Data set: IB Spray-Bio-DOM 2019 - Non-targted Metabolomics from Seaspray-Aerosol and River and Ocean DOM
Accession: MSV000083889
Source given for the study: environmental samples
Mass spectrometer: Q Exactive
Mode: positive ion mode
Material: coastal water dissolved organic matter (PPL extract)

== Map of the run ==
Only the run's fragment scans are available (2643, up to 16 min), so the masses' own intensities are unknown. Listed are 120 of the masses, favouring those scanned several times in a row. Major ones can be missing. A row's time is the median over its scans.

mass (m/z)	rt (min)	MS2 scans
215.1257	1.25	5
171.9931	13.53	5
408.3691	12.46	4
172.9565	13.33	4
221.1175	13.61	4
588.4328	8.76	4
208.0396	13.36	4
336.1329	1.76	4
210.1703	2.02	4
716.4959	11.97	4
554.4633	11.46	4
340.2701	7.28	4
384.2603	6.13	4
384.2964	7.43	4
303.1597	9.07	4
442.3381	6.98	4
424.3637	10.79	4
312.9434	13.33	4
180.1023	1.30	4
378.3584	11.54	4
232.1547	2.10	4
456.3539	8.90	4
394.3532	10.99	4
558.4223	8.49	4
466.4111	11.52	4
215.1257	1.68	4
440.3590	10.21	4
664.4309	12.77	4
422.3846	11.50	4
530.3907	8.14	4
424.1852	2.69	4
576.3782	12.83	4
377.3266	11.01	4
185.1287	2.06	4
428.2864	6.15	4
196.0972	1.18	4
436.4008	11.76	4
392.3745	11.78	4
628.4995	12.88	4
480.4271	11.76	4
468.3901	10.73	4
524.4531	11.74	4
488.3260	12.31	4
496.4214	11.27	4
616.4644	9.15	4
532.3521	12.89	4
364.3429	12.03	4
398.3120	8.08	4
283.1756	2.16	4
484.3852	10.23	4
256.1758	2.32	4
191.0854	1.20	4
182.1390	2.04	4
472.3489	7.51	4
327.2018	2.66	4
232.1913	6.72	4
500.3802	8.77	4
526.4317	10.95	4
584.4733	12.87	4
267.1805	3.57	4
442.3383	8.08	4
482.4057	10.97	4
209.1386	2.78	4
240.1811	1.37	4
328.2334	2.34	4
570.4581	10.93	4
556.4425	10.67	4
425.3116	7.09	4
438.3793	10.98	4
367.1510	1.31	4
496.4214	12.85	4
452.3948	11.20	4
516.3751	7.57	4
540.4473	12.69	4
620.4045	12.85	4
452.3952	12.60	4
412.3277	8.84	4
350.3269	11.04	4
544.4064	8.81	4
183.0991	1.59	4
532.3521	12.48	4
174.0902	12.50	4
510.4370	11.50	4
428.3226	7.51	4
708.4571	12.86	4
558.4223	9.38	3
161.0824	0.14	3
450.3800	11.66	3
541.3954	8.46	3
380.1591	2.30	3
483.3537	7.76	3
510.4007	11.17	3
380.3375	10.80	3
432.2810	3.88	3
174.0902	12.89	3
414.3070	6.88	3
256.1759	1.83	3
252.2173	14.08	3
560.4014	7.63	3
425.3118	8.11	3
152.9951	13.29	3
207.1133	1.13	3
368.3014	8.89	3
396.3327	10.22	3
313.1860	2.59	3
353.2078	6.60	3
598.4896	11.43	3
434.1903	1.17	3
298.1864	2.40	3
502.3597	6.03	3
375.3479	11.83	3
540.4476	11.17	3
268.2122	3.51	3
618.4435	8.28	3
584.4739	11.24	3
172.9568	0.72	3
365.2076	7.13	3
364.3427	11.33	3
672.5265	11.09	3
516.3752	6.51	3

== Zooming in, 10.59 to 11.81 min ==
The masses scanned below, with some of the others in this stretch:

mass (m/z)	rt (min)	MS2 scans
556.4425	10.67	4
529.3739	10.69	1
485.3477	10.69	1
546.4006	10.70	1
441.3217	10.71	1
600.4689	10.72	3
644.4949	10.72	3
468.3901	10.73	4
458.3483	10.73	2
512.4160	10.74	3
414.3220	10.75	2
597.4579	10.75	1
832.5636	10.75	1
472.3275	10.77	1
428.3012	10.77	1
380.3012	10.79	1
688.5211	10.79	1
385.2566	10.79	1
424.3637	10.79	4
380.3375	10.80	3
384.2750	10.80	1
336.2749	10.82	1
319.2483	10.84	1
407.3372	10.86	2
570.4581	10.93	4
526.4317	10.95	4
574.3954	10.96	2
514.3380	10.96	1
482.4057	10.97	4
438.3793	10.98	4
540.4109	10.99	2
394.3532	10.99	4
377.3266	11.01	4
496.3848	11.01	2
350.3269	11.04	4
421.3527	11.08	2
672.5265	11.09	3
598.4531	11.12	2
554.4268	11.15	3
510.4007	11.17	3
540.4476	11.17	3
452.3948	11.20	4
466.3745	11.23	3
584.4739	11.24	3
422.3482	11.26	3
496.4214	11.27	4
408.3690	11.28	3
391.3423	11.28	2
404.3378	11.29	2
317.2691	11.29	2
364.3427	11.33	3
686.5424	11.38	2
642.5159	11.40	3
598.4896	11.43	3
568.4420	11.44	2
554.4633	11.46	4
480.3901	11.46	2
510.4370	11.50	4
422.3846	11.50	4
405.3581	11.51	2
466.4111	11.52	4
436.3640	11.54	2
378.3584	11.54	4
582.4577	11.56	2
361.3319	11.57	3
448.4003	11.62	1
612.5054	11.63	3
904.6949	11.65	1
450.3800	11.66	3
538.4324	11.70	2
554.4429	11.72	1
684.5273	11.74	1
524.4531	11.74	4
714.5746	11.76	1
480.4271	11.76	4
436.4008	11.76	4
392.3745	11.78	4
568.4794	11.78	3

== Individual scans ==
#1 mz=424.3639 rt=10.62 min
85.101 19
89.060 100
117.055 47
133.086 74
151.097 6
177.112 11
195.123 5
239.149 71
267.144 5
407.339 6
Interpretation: Likely Laureth-5, CCCCCCCCCCCCOCCOCCOCCOCCOCCO or a close isomer (C22H46O6, [M+NH4]+). Class: Organooxygen compounds.
Possible structures for C22H46O6 [M+NH4]+ (probability): Laureth-5, CCCCCCCCCCCCOCCOCCOCCOCCOCCO: 48% | CCCCCCCC(C)CCCOCCOCCOCCOCCOCCO: 4% | CCCCCCC(C)CCCCOCCOCCOCCOCCOCCO: 3% | not listed: 45%
Assigned peaks: 85.101 C6H13+ | 117.055 C5H9O3+ | 151.097 C6H15O4+ | 195.123 C8H19O5+ | 239.149 C10H23O6+

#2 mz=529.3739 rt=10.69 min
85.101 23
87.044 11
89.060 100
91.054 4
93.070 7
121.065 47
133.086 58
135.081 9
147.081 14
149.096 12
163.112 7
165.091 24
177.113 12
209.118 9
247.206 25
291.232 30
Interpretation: The ion is C29H53O8+.
Assigned peaks: 85.101 C6H13+ | 87.044 C4H7O2+ | 91.054 C7H7+ | 93.070 C7H9+ | 121.065 C8H9O+ | 135.081 C9H11O+ | 147.081 C10H11O+ | 149.096 C10H13O+ | 163.112 C11H15O+ | 165.091 C10H13O2+ | 209.118 C12H17O3+ | 247.206 C17H27O+ | 291.232 C19H31O2+

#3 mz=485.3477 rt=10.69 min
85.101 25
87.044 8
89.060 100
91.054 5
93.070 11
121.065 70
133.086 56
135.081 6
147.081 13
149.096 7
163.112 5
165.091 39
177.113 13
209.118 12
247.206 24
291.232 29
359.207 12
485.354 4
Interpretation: The ion is C27H49O7+. Class: Benzene and substituted derivatives.
Assigned peaks: 85.101 C6H13+ | 87.044 C4H7O2+ | 91.054 C7H7+ | 93.070 C7H9+ | 121.065 C8H9O+ | 135.081 C9H11O+ | 147.081 C10H11O+ | 149.096 C10H13O+ | 163.112 C11H15O+ | 165.091 C10H13O2+ | 209.118 C12H17O3+ | 247.206 C17H27O+ | 291.232 C19H31O2+ | 359.207 C18H31O7+ | 485.354 precursor

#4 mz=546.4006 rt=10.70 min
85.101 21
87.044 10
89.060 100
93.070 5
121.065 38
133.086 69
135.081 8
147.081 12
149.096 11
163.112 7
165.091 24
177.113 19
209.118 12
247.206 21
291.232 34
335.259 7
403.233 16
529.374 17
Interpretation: Tentatively CCCCCCCCCc1ccc(OCCOCCOCCOCCOCCOCCOCCO)cc1 or a related isomer (C29H52O8, [M+NH4]+). Class: Benzene and substituted derivatives.
Possible structures for C29H52O8 [M+NH4]+ (probability): CCCCCCCCCc1ccc(OCCOCCOCCOCCOCCOCCOCCO)cc1: 22% | CCCCCCC(C)(C)c1ccc(OCCOCCOCCOCCOCCOCCOCCO)cc1: 18% | not listed: 60%
Assigned peaks: 85.101 C6H13+ | 87.044 C4H7O2+ | 93.070 C7H9+ | 121.065 C8H9O+ | 135.081 C9H11O+ | 147.081 C10H11O+ | 149.096 C10H13O+ | 163.112 C11H15O+ | 165.091 C10H13O2+ | 209.118 C12H17O3+ | 247.206 C17H27O+ | 291.232 C19H31O2+ | 403.233 C20H35O8+ | 529.374 C29H53O8+ (loss of NH3)

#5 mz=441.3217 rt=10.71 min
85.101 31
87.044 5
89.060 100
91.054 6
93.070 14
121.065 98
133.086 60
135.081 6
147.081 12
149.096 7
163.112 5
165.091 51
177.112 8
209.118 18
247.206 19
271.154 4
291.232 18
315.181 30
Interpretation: The ion is C25H45O6+. Class: Benzene and substituted derivatives.
Assigned peaks: 85.101 C6H13+ | 87.044 C4H7O2+ | 91.054 C7H7+ | 93.070 C7H9+ | 121.065 C8H9O+ | 135.081 C9H11O+ | 147.081 C10H11O+ | 149.096 C10H13O+ | 163.112 C11H15O+ | 165.091 C10H13O2+ | 209.118 C12H17O3+ | 247.206 C17H27O+ | 271.154 C14H23O5+ | 291.232 C19H31O2+ | 315.181 C16H27O6+

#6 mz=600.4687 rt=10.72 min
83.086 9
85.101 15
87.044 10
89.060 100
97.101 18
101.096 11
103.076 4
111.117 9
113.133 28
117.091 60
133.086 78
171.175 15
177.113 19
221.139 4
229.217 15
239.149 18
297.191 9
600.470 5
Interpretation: Ion C30H66NO10+, likely [M+NH4]+ of C30H62O10; structure open. Class: Organooxygen compounds.
Possible structures for C30H62O10 [M+NH4]+ (probability): CCCCCCCCOCC(C)OCC(C)OCC(C)OCC(C)OCCOCCOCCOCCOCCO (in silico): 21% | not listed: 79%
Assigned peaks: 83.086 C6H11+ | 85.101 C6H13+ | 87.044 C4H7O2+ | 89.060 C4H9O2+ | 97.101 C7H13+ | 101.096 C6H13O+ | 103.076 C5H11O2+ | 111.117 C8H15+ | 113.133 C8H17+ | 117.091 C6H13O2+ | 171.175 C11H23O+ | 177.113 C8H17O4+ | 221.139 C10H21O5+ | 229.217 C14H29O2+ | 239.149 C10H23O6+ | 297.191 C13H29O7+ | 600.470 precursor

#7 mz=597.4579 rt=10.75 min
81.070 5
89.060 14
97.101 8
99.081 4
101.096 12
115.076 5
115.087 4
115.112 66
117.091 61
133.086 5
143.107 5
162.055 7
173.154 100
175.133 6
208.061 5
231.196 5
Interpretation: Ion C31H65O10+, likely [M+H]+ of C31H64O10; structure open. Class: Organooxygen compounds.
Possible structures for C31H64O10 [M+H]+ (probability): CCCCOCC(C)OCC(C)OCC(C)OCC(C)OCC(C)OCC(C)OCC(C)OCC(C)OCC(C)O: 18% | CCCCOC(C)COC(C)COC(C)COC(C)COC(C)COC(C)COC(C)COC(C)COC(C)CO: 11% | not listed: 71%
Assigned peaks: 81.070 C6H9+ | 89.060 C4H9O2+ | 97.101 C7H13+ | 99.081 C6H11O+ | 101.096 C6H13O+ | 115.076 C6H11O2+ | 115.112 C7H15O+ | 117.091 C6H13O2+ | 143.107 C8H15O2+ | 173.154 C10H21O2+ | 175.133 C9H19O3+ | 231.196 C13H27O3+

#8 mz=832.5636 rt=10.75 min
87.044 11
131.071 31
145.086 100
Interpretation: Tentative composition C40H82NO16+.
Assigned peaks: 87.044 C4H7O2+ | 131.071 C6H11O3+ | 145.086 C7H13O3+

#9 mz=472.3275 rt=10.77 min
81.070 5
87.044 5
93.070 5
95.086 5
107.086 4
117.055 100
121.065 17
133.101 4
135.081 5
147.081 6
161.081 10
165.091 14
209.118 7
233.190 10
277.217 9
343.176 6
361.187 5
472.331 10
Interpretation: Ion C25H46NO7+, likely [M+NH4]+ of C25H42O7; structure open.
Assigned peaks: 81.070 C6H9+ | 87.044 C4H7O2+ | 93.070 C7H9+ | 95.086 C7H11+ | 107.086 C8H11+ | 117.055 C5H9O3+ | 121.065 C8H9O+ | 135.081 C9H11O+ | 147.081 C10H11O+ | 161.081 C7H13O4+ | 165.091 C10H13O2+ | 209.118 C12H17O3+ | 233.190 C16H25O+ | 277.217 C18H29O2+ | 343.176 C17H27O7+ | 472.331 precursor

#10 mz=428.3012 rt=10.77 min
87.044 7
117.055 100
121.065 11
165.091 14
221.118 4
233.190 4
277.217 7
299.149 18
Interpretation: Ion C23H42NO6+, likely [M+NH4]+ of C23H38O6; structure open. Class: Benzene and substituted derivatives.
Possible structures for C23H38O6 [M+NH4]+ (probability): COC(=O)COCCOCCOCCOc1ccc(C(C)(C)CC(C)(C)C)cc1 (in silico): 20% | CCCCCCCCc1ccc(OCCOCCOCCOCC(=O)OC)cc1: 4% | not listed: 76%
Assigned peaks: 87.044 C4H7O2+ | 117.055 C5H9O3+ | 121.065 C8H9O+ | 165.091 C10H13O2+ | 221.118 C13H17O3+ | 233.190 C16H25O+ | 277.217 C18H29O2+ | 299.149 C15H23O6+

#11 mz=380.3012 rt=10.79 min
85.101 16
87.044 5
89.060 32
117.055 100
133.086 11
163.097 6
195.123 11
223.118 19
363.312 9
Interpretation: Ion C19H42NO6+, likely [M+NH4]+ of C19H38O6; structure open.
Possible structures for C19H38O6 [M+NH4]+ (probability): methyl 2-[2-[2-(2-decoxyethoxy)ethoxy]ethoxy]acetate, CCCCCCCCCCOCCOCCOCCOCC(=O)OC: 46% | not listed: 54%
Assigned peaks: 85.101 C6H13+ | 87.044 C4H7O2+ | 89.060 C4H9O2+ | 117.055 C5H9O3+ | 163.097 C7H15O4+ | 195.123 C8H19O5+ | 223.118 C9H19O6+

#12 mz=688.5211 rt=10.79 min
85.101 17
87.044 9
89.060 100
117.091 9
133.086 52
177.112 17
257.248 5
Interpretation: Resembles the [M+NH4]+ spectrum of Polidocanol (CCCCCCCCCCCCOCCOCCOCCOCCOCCOCCOCCOCCOCCO, m/z 600.4681); the precursor differs by +C4H8O2. 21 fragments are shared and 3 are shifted. Formula C34H70O12, [M+NH4]+. The scaffold is a hypothesis.
Assigned peaks: 85.101 C6H13+ | 87.044 C4H7O2+ | 89.060 C4H9O2+ | 117.091 C6H13O2+ | 177.112 C8H17O4+ | 257.248 C16H33O2+

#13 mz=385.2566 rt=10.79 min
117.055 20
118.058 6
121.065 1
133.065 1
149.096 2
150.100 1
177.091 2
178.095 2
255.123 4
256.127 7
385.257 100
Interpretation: Elutes with scan 11, and together they fit one molecule, C19H38O6, as [M+NH4]+ there and [M+Na]+ here. So this ion is probably C19H38NaO6+.
Assigned peaks: 117.055 C5H9O3+ | 121.065 C8H9O+ | 133.065 C9H9O+ | 149.096 C10H13O+ | 177.091 C11H13O2+ | 385.257 precursor

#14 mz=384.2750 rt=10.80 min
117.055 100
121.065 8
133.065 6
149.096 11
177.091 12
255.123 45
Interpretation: The ion is C21H38NO5+. Class: Benzene and substituted derivatives.
Assigned peaks: 117.055 C5H9O3+ | 121.065 C8H9O+ | 133.065 C9H9O+ | 149.096 C10H13O+ | 177.091 C11H13O2+ | 255.123 C13H19O5+

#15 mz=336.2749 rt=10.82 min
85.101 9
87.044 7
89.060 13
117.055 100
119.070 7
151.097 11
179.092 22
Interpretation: Ion C17H38NO5+, likely [M+NH4]+ of C17H34O5; structure open.
Possible structures for C17H34O5 [M+NH4]+ (probability): methyl 2-[2-(2-decoxyethoxy)ethoxy]acetate, CCCCCCCCCCOCCOCCOCC(=O)OC: 22% | not listed: 78%
Assigned peaks: 85.101 C6H13+ | 87.044 C4H7O2+ | 117.055 C5H9O3+ | 119.070 C5H11O3+ | 151.097 C6H15O4+ | 179.092 C7H15O5+

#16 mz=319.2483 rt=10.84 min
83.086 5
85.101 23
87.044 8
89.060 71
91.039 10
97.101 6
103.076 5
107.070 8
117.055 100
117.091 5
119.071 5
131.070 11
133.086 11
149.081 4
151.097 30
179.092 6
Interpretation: Elutes with scan 15, and the two masses fit one molecule, C17H34O5, as [M+NH4]+ there and [M+H]+ here. So this ion is probably C17H35O5+.
Assigned peaks: 83.086 C6H11+ | 85.101 C6H13+ | 87.044 C4H7O2+ | 91.039 C3H7O3+ | 97.101 C7H13+ | 103.076 C5H11O2+ | 107.070 C4H11O3+ | 117.055 C5H9O3+ | 117.091 C6H13O2+ | 119.071 C5H11O3+ | 131.070 C6H11O3+ | 149.081 C6H13O4+ | 151.097 C6H15O4+ | 179.092 C7H15O5+

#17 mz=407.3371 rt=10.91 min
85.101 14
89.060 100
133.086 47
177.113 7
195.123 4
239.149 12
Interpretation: This mass peaks at the same time as that of scan 1, and together they fit one molecule, C22H46O6, as [M+NH4]+ there and [M+H]+ here. [M+H]+ of C22H46O6. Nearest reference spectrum Laureth-5, CCCCCCCCCCCCOCCOCCOCCOCCOCCO; the fit is partial, so an isomer is as likely. The spectrum does not place double bonds or branches. (Organooxygen compounds).
Assigned peaks: 85.101 C6H13+ | 195.123 C8H19O5+ | 239.149 C10H23O6+

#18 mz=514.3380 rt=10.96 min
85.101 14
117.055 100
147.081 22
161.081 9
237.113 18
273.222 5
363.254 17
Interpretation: The ion is C27H48NO8+.
Assigned peaks: 85.101 C6H13+ | 117.055 C5H9O3+ | 147.081 C10H11O+ | 161.081 C7H13O4+ | 237.113 C13H17O4+ | 273.222 C19H29O+ | 363.254 C22H35O4+

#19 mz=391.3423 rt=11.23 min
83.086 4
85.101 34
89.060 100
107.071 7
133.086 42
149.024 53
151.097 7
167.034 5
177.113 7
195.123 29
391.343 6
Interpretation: Likely 2-[2-[2-(2-tetradecoxyethoxy)ethoxy]ethoxy]ethanol, CCCCCCCCCCCCCCOCCOCCOCCOCCO or a close isomer (C22H46O5, [M+H]+). Class: Organooxygen compounds.
Assigned peaks: 83.086 C6H11+ | 85.101 C6H13+ | 107.071 C4H11O3+ | 151.097 C6H15O4+ | 195.123 C8H19O5+ | 391.343 precursor

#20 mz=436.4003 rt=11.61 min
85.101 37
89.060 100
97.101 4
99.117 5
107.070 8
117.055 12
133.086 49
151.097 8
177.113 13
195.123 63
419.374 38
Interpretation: Likely 2-[2-[2-(2-hexadecoxyethoxy)ethoxy]ethoxy]ethanol, CCCCCCCCCCCCCCCCOCCOCCOCCOCCO or a close isomer (C24H50O5, [M+NH4]+). Class: Organooxygen compounds.
Assigned peaks: 85.101 C6H13+ | 97.101 C7H13+ | 99.117 C7H15+ | 107.070 C4H11O3+ | 117.055 C5H9O3+ | 151.097 C6H15O4+ | 195.123 C8H19O5+ | 419.374 C24H51O5+ (loss of NH3)

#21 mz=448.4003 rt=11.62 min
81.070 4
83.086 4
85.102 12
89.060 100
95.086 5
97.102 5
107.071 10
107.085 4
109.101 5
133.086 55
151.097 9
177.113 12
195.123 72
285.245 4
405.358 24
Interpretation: Tentative composition C25H54NO5+.
Assigned peaks: 81.070 C6H9+ | 83.086 C6H11+ | 85.102 C6H13+ | 95.086 C7H11+ | 97.102 C7H13+ | 107.071 C4H11O3+ | 107.085 C8H11+ | 109.101 C8H13+ | 151.097 C6H15O4+ | 195.123 C8H19O5+ | 405.358 C23H49O5+ (loss of C2H5N)

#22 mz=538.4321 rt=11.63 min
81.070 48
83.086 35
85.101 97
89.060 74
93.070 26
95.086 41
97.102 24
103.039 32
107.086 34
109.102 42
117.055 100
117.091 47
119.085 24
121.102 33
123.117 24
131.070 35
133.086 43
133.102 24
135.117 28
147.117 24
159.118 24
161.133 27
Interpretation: Tentatively CCCCCCCCCCCCCCCOCCOCCOCCOCCOCCOCC(=O)OC or a related isomer (C28H56O8, [M+NH4]+). Class: Carboxylic acids and derivatives.
Possible structures for C28H56O8 [M+NH4]+ (probability): CCCCCCCCCCCCCCCOCCOCCOCCOCCOCCOCC(=O)OC: 39% | not listed: 61%
Assigned peaks: 81.070 C6H9+ | 83.086 C6H11+ | 85.101 C6H13+ | 93.070 C7H9+ | 95.086 C7H11+ | 97.102 C7H13+ | 103.039 C4H7O3+ | 107.086 C8H11+ | 109.102 C8H13+ | 117.055 C5H9O3+ | 117.091 C6H13O2+ | 119.085 C9H11+ | 121.102 C9H13+ | 123.117 C9H15+ | 131.070 C6H11O3+ | 135.117 C10H15+ | 147.117 C11H15+ | 159.118 C12H15+ | 161.133 C12H17+

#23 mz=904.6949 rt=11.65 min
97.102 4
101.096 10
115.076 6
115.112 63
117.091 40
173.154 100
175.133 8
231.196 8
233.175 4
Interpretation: Tentative composition C46H98NO15+. Class: Organooxygen compounds.
Possible structures for C46H94O15 [M+NH4]+ (probability): CCCCOCC(C)OCC(C)OCC(C)OCC(C)OCC(C)OCC(C)OCC(C)OCC(C)OCC(C)OCC(C)OCC(C)OCC(C)OCC(C)OCC(C)O: 43% | CCCCOC(C)COC(C)COC(C)COC(C)COC(C)COC(C)COC(C)COC(C)COC(C)COC(C)COC(C)COC(C)COC(C)COC(C)CO: 9% | not listed: 48%
Assigned peaks: 97.102 C7H13+ | 101.096 C6H13O+ | 115.076 C6H11O2+ | 115.112 C7H15O+ | 117.091 C6H13O2+ | 173.154 C10H21O2+ | 175.133 C9H19O3+ | 231.196 C13H27O3+ | 233.175 C12H25O4+

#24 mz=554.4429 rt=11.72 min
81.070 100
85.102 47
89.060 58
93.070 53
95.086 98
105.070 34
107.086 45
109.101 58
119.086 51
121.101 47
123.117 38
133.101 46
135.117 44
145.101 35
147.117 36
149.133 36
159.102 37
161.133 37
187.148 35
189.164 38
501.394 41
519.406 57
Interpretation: Tentative composition C29H62NO8+. What was isolated is the M+2 isotope of that ion.

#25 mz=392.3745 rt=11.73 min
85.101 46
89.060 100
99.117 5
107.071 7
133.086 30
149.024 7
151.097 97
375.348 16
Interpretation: Likely 2-[2-(2-hexadecoxyethoxy)ethoxy]ethanol, CCCCCCCCCCCCCCCCOCCOCCOCCO or a close isomer (C22H46O4, [M+NH4]+). Class: Organooxygen compounds.
Assigned peaks: 85.101 C6H13+ | 99.117 C7H15+ | 107.071 C4H11O3+ | 151.097 C6H15O4+ | 375.348 C22H47O4+ (loss of NH3)

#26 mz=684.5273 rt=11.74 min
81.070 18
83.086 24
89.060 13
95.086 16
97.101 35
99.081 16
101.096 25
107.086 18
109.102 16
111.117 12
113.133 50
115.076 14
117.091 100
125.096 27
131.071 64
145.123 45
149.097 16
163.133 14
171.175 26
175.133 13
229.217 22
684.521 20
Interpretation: Low-mass fragments fit 171.175 C11H23O+, 163.133 C8H19O3+, 149.097 C10H13O+, 145.123 C8H17O2+, 131.071 C6H11O3+, 125.096 C8H13O+, 117.091 C6H13O2+, 115.076 C6H11O2+, 113.133 C8H17+, 111.117 C8H15+, 109.102 C8H13+, 107.086 C8H11+, 101.096 C6H13O+, 99.081 C6H11O+, 97.101 C7H13+, 95.086 C7H11+, 89.060 C4H9O2+, 83.086 C6H11+, 81.070 C6H9+. Ranked ion formulas (unconfirmed): C35H74NO11+, score 0.16. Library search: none.

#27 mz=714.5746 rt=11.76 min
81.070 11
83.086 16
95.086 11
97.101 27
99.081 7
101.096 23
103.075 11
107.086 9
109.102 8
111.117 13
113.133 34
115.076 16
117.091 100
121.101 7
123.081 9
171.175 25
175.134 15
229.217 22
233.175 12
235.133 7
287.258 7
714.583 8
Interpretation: Ion C37H80NO11+, likely [M+NH4]+ of C37H76O11; structure open. Class: Organooxygen compounds.
Assigned peaks: 81.070 C6H9+ | 83.086 C6H11+ | 95.086 C7H11+ | 97.101 C7H13+ | 99.081 C6H11O+ | 101.096 C6H13O+ | 103.075 C5H11O2+ | 107.086 C8H11+ | 109.102 C8H13+ | 111.117 C8H15+ | 113.133 C8H17+ | 115.076 C6H11O2+ | 117.091 C6H13O2+ | 121.101 C9H13+ | 123.081 C8H11O+ | 171.175 C11H23O+ | 175.134 C9H19O3+ | 229.217 C14H29O2+ | 233.175 C12H25O4+ | 235.133 C14H19O3+ | 287.258 C17H35O3+

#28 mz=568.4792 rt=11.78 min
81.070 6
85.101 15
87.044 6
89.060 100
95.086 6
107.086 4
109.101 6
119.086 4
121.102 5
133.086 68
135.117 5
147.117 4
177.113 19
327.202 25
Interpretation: Tentatively CCCCCCCCCCCCCCCCOCCOCCOCCOCCOCCOCCOCCO or a related isomer (C30H62O8, [M+NH4]+). Class: Organooxygen compounds.
Assigned peaks: 81.070 C6H9+ | 85.101 C6H13+ | 87.044 C4H7O2+ | 95.086 C7H11+ | 107.086 C8H11+ | 109.101 C8H13+ | 119.086 C9H11+ | 121.102 C9H13+ | 135.117 C10H15+ | 147.117 C11H15+ | 327.202 C14H31O8+

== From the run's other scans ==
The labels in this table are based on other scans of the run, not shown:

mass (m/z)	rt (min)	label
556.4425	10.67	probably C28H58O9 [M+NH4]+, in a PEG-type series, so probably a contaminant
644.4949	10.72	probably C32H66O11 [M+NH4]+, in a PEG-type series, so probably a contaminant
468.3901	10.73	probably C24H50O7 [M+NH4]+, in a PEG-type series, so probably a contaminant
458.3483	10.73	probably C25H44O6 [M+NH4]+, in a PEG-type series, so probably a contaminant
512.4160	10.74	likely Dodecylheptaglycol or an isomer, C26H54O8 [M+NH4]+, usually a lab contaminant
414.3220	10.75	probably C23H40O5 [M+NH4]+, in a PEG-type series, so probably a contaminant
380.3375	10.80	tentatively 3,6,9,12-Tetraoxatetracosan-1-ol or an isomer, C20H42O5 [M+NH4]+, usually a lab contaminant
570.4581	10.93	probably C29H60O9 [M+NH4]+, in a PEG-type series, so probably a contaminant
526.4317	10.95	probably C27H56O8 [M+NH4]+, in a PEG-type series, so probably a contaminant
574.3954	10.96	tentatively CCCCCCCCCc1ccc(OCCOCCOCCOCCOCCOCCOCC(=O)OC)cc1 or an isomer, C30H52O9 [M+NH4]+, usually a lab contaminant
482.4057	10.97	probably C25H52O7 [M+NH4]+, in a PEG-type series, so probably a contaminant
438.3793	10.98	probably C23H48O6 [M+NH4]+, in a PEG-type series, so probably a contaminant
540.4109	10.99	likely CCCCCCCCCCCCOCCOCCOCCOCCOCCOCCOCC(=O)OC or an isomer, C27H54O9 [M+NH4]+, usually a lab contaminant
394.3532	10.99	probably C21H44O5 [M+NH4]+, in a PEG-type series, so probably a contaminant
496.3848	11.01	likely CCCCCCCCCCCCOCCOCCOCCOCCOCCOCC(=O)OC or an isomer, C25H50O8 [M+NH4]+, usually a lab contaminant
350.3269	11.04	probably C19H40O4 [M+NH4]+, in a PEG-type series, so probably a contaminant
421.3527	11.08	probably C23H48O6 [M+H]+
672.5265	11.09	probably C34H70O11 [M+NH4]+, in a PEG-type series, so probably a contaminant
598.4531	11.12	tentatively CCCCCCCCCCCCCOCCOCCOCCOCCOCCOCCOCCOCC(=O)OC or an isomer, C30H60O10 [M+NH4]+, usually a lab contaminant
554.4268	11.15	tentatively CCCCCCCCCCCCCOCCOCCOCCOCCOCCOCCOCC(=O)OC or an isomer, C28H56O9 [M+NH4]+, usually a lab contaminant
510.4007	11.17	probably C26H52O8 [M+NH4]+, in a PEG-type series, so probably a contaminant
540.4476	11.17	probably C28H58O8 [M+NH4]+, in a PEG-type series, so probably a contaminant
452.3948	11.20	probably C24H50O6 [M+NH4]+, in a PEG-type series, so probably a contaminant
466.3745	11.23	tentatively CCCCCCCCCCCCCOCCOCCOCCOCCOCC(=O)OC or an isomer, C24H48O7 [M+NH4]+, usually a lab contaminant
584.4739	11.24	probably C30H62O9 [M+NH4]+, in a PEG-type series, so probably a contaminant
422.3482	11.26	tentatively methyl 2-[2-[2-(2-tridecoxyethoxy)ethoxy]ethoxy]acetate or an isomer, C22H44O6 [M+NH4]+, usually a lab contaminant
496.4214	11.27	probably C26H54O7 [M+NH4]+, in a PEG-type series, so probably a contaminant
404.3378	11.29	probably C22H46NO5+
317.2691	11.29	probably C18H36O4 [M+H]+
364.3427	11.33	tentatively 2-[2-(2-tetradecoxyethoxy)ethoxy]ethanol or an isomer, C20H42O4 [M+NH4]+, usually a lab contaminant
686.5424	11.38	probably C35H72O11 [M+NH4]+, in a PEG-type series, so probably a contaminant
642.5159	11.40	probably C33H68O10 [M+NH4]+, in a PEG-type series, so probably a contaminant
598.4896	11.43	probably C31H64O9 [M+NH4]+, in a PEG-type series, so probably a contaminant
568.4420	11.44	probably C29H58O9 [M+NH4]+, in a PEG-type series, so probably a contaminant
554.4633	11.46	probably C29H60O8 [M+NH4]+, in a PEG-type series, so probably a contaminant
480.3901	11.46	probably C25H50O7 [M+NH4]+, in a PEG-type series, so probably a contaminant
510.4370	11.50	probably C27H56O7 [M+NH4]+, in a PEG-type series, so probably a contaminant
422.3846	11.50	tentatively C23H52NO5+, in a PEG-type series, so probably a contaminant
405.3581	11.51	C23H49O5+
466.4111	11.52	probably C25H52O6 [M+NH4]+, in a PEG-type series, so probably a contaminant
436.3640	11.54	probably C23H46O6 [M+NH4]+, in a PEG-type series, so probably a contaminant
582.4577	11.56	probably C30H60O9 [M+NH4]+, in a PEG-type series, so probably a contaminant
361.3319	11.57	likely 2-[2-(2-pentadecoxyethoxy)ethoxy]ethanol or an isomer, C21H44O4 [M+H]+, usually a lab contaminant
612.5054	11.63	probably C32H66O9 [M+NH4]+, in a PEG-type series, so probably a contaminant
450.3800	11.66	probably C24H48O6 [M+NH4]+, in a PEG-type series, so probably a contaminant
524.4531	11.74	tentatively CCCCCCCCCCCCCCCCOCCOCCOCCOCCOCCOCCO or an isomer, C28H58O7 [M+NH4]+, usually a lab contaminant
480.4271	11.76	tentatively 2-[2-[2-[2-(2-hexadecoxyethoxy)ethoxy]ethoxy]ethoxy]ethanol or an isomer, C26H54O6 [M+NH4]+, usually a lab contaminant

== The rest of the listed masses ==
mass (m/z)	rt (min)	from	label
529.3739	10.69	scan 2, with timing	probably [M+H]+ of the molecule that gives 546.4006 (tentatively CCCCCCCCCc1ccc(OCCOCCOCCOCCOCCOCCOCCO)cc1 or an isomer), usually a lab contaminant
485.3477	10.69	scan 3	C27H49O7+, in a PEG-type series, so probably a contaminant
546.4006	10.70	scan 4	tentatively CCCCCCCCCc1ccc(OCCOCCOCCOCCOCCOCCOCCO)cc1 or an isomer, C29H52O8 [M+NH4]+, usually a lab contaminant
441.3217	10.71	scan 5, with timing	probably [M+H]+ of the molecule that gives 458.3483 (C25H44O6), in a PEG-type series, so probably a contaminant
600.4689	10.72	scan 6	probably C30H62O10 [M+NH4]+, in a PEG-type series, so probably a contaminant
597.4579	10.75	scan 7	probably C31H64O10 [M+H]+
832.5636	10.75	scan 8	tentatively C40H82NO16+
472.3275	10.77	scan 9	probably C25H42O7 [M+NH4]+
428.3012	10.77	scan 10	probably C23H38O6 [M+NH4]+
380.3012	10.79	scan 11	probably C19H38O6 [M+NH4]+, in a PEG-type series, so probably a contaminant
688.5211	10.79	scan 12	probably C34H70O12 [M+NH4]+, in a PEG-type series, so probably a contaminant
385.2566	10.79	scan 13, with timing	probably [M+Na]+ of the molecule that gives 380.3012 (C19H38O6), in a PEG-type series, so probably a contaminant
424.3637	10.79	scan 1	likely Laureth-5 or an isomer, C22H46O6 [M+NH4]+, usually a lab contaminant
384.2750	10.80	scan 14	C21H38NO5+
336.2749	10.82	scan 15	probably C17H34O5 [M+NH4]+, in a PEG-type series, so probably a contaminant
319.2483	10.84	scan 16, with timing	probably [M+H]+ of the molecule that gives 336.2749 (C17H34O5), in a PEG-type series, so probably a contaminant
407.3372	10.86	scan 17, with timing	probably [M+H]+ of the molecule that gives 424.3637 (likely Laureth-5 or an isomer), usually a lab contaminant
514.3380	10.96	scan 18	C27H48NO8+
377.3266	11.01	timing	probably [M+H]+ of the molecule that gives 394.3532 (C21H44O5), in a PEG-type series, so probably a contaminant
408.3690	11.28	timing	probably [M+NH4]+ of the molecule that gives 391.3423 (C22H46O5), usually a lab contaminant
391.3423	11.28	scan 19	likely 2-[2-[2-(2-tetradecoxyethoxy)ethoxy]ethoxy]ethanol or an isomer, C22H46O5 [M+H]+, usually a lab contaminant
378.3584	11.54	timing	probably [M+NH4]+ of the molecule that gives 361.3319 (likely 2-[2-(2-pentadecoxyethoxy)ethoxy]ethanol or an isomer), usually a lab contaminant
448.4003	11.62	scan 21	tentatively C25H54NO5+
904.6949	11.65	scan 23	tentatively C46H98NO15+
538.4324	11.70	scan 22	tentatively CCCCCCCCCCCCCCCOCCOCCOCCOCCOCCOCC(=O)OC or an isomer, C28H56O8 [M+NH4]+, usually a lab contaminant
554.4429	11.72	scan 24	perhaps an isotope peak of C29H62NO8+
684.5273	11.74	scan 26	unlabelled
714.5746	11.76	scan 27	probably C37H76O11 [M+NH4]+
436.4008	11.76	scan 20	likely 2-[2-[2-(2-hexadecoxyethoxy)ethoxy]ethoxy]ethanol or an isomer, C24H50O5 [M+NH4]+, usually a lab contaminant
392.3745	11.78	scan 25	likely 2-[2-(2-hexadecoxyethoxy)ethoxy]ethanol or an isomer, C22H46O4 [M+NH4]+, usually a lab contaminant
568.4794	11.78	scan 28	tentatively CCCCCCCCCCCCCCCCOCCOCCOCCOCCOCCOCCOCCO or an isomer, C30H62O8 [M+NH4]+, usually a lab contaminant

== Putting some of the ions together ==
- At 10.70 min, 2 masses probably come from one molecule, tentatively CCCCCCCCCc1ccc(OCCOCCOCCOCCOCCOCCOCCO)cc1 or an isomer (C29H52O8), usually a lab contaminant: 546.4006 [M+NH4]+ and 529.3739 [M+H]+.
- At 10.73 min, 2 masses probably come from one molecule, C25H44O6, in a PEG-type series, so probably a contaminant: 458.3483 [M+NH4]+ and 441.3217 [M+H]+.
- At 10.79 min, 2 masses probably come from one molecule, C19H38O6, in a PEG-type series, so probably a contaminant: 380.3012 [M+NH4]+ and 385.2566 [M+Na]+.
- At 10.79 min, 2 masses probably come from one molecule, likely Laureth-5 or an isomer (C22H46O6), usually a lab contaminant: 424.3637 [M+NH4]+ and 407.3372 [M+H]+.
- At 10.82 min, 2 masses probably come from one molecule, C17H34O5, in a PEG-type series, so probably a contaminant: 336.2749 [M+NH4]+ and 319.2483 [M+H]+.
- At 10.99 min, 2 masses probably come from one molecule, C21H44O5, in a PEG-type series, so probably a contaminant: 394.3532 [M+NH4]+ and 377.3266 [M+H]+.
- At 11.28 min, 2 masses probably come from one molecule, likely 2-[2-[2-(2-tetradecoxyethoxy)ethoxy]ethoxy]ethanol or an isomer (C22H46O5), usually a lab contaminant: 391.3423 [M+H]+ and 408.3690 [M+NH4]+.
- At 11.57 min, 2 masses probably come from one molecule, likely 2-[2-(2-pentadecoxyethoxy)ethoxy]ethanol or an isomer (C21H44O4), usually a lab contaminant: 361.3319 [M+H]+ and 378.3584 [M+NH4]+.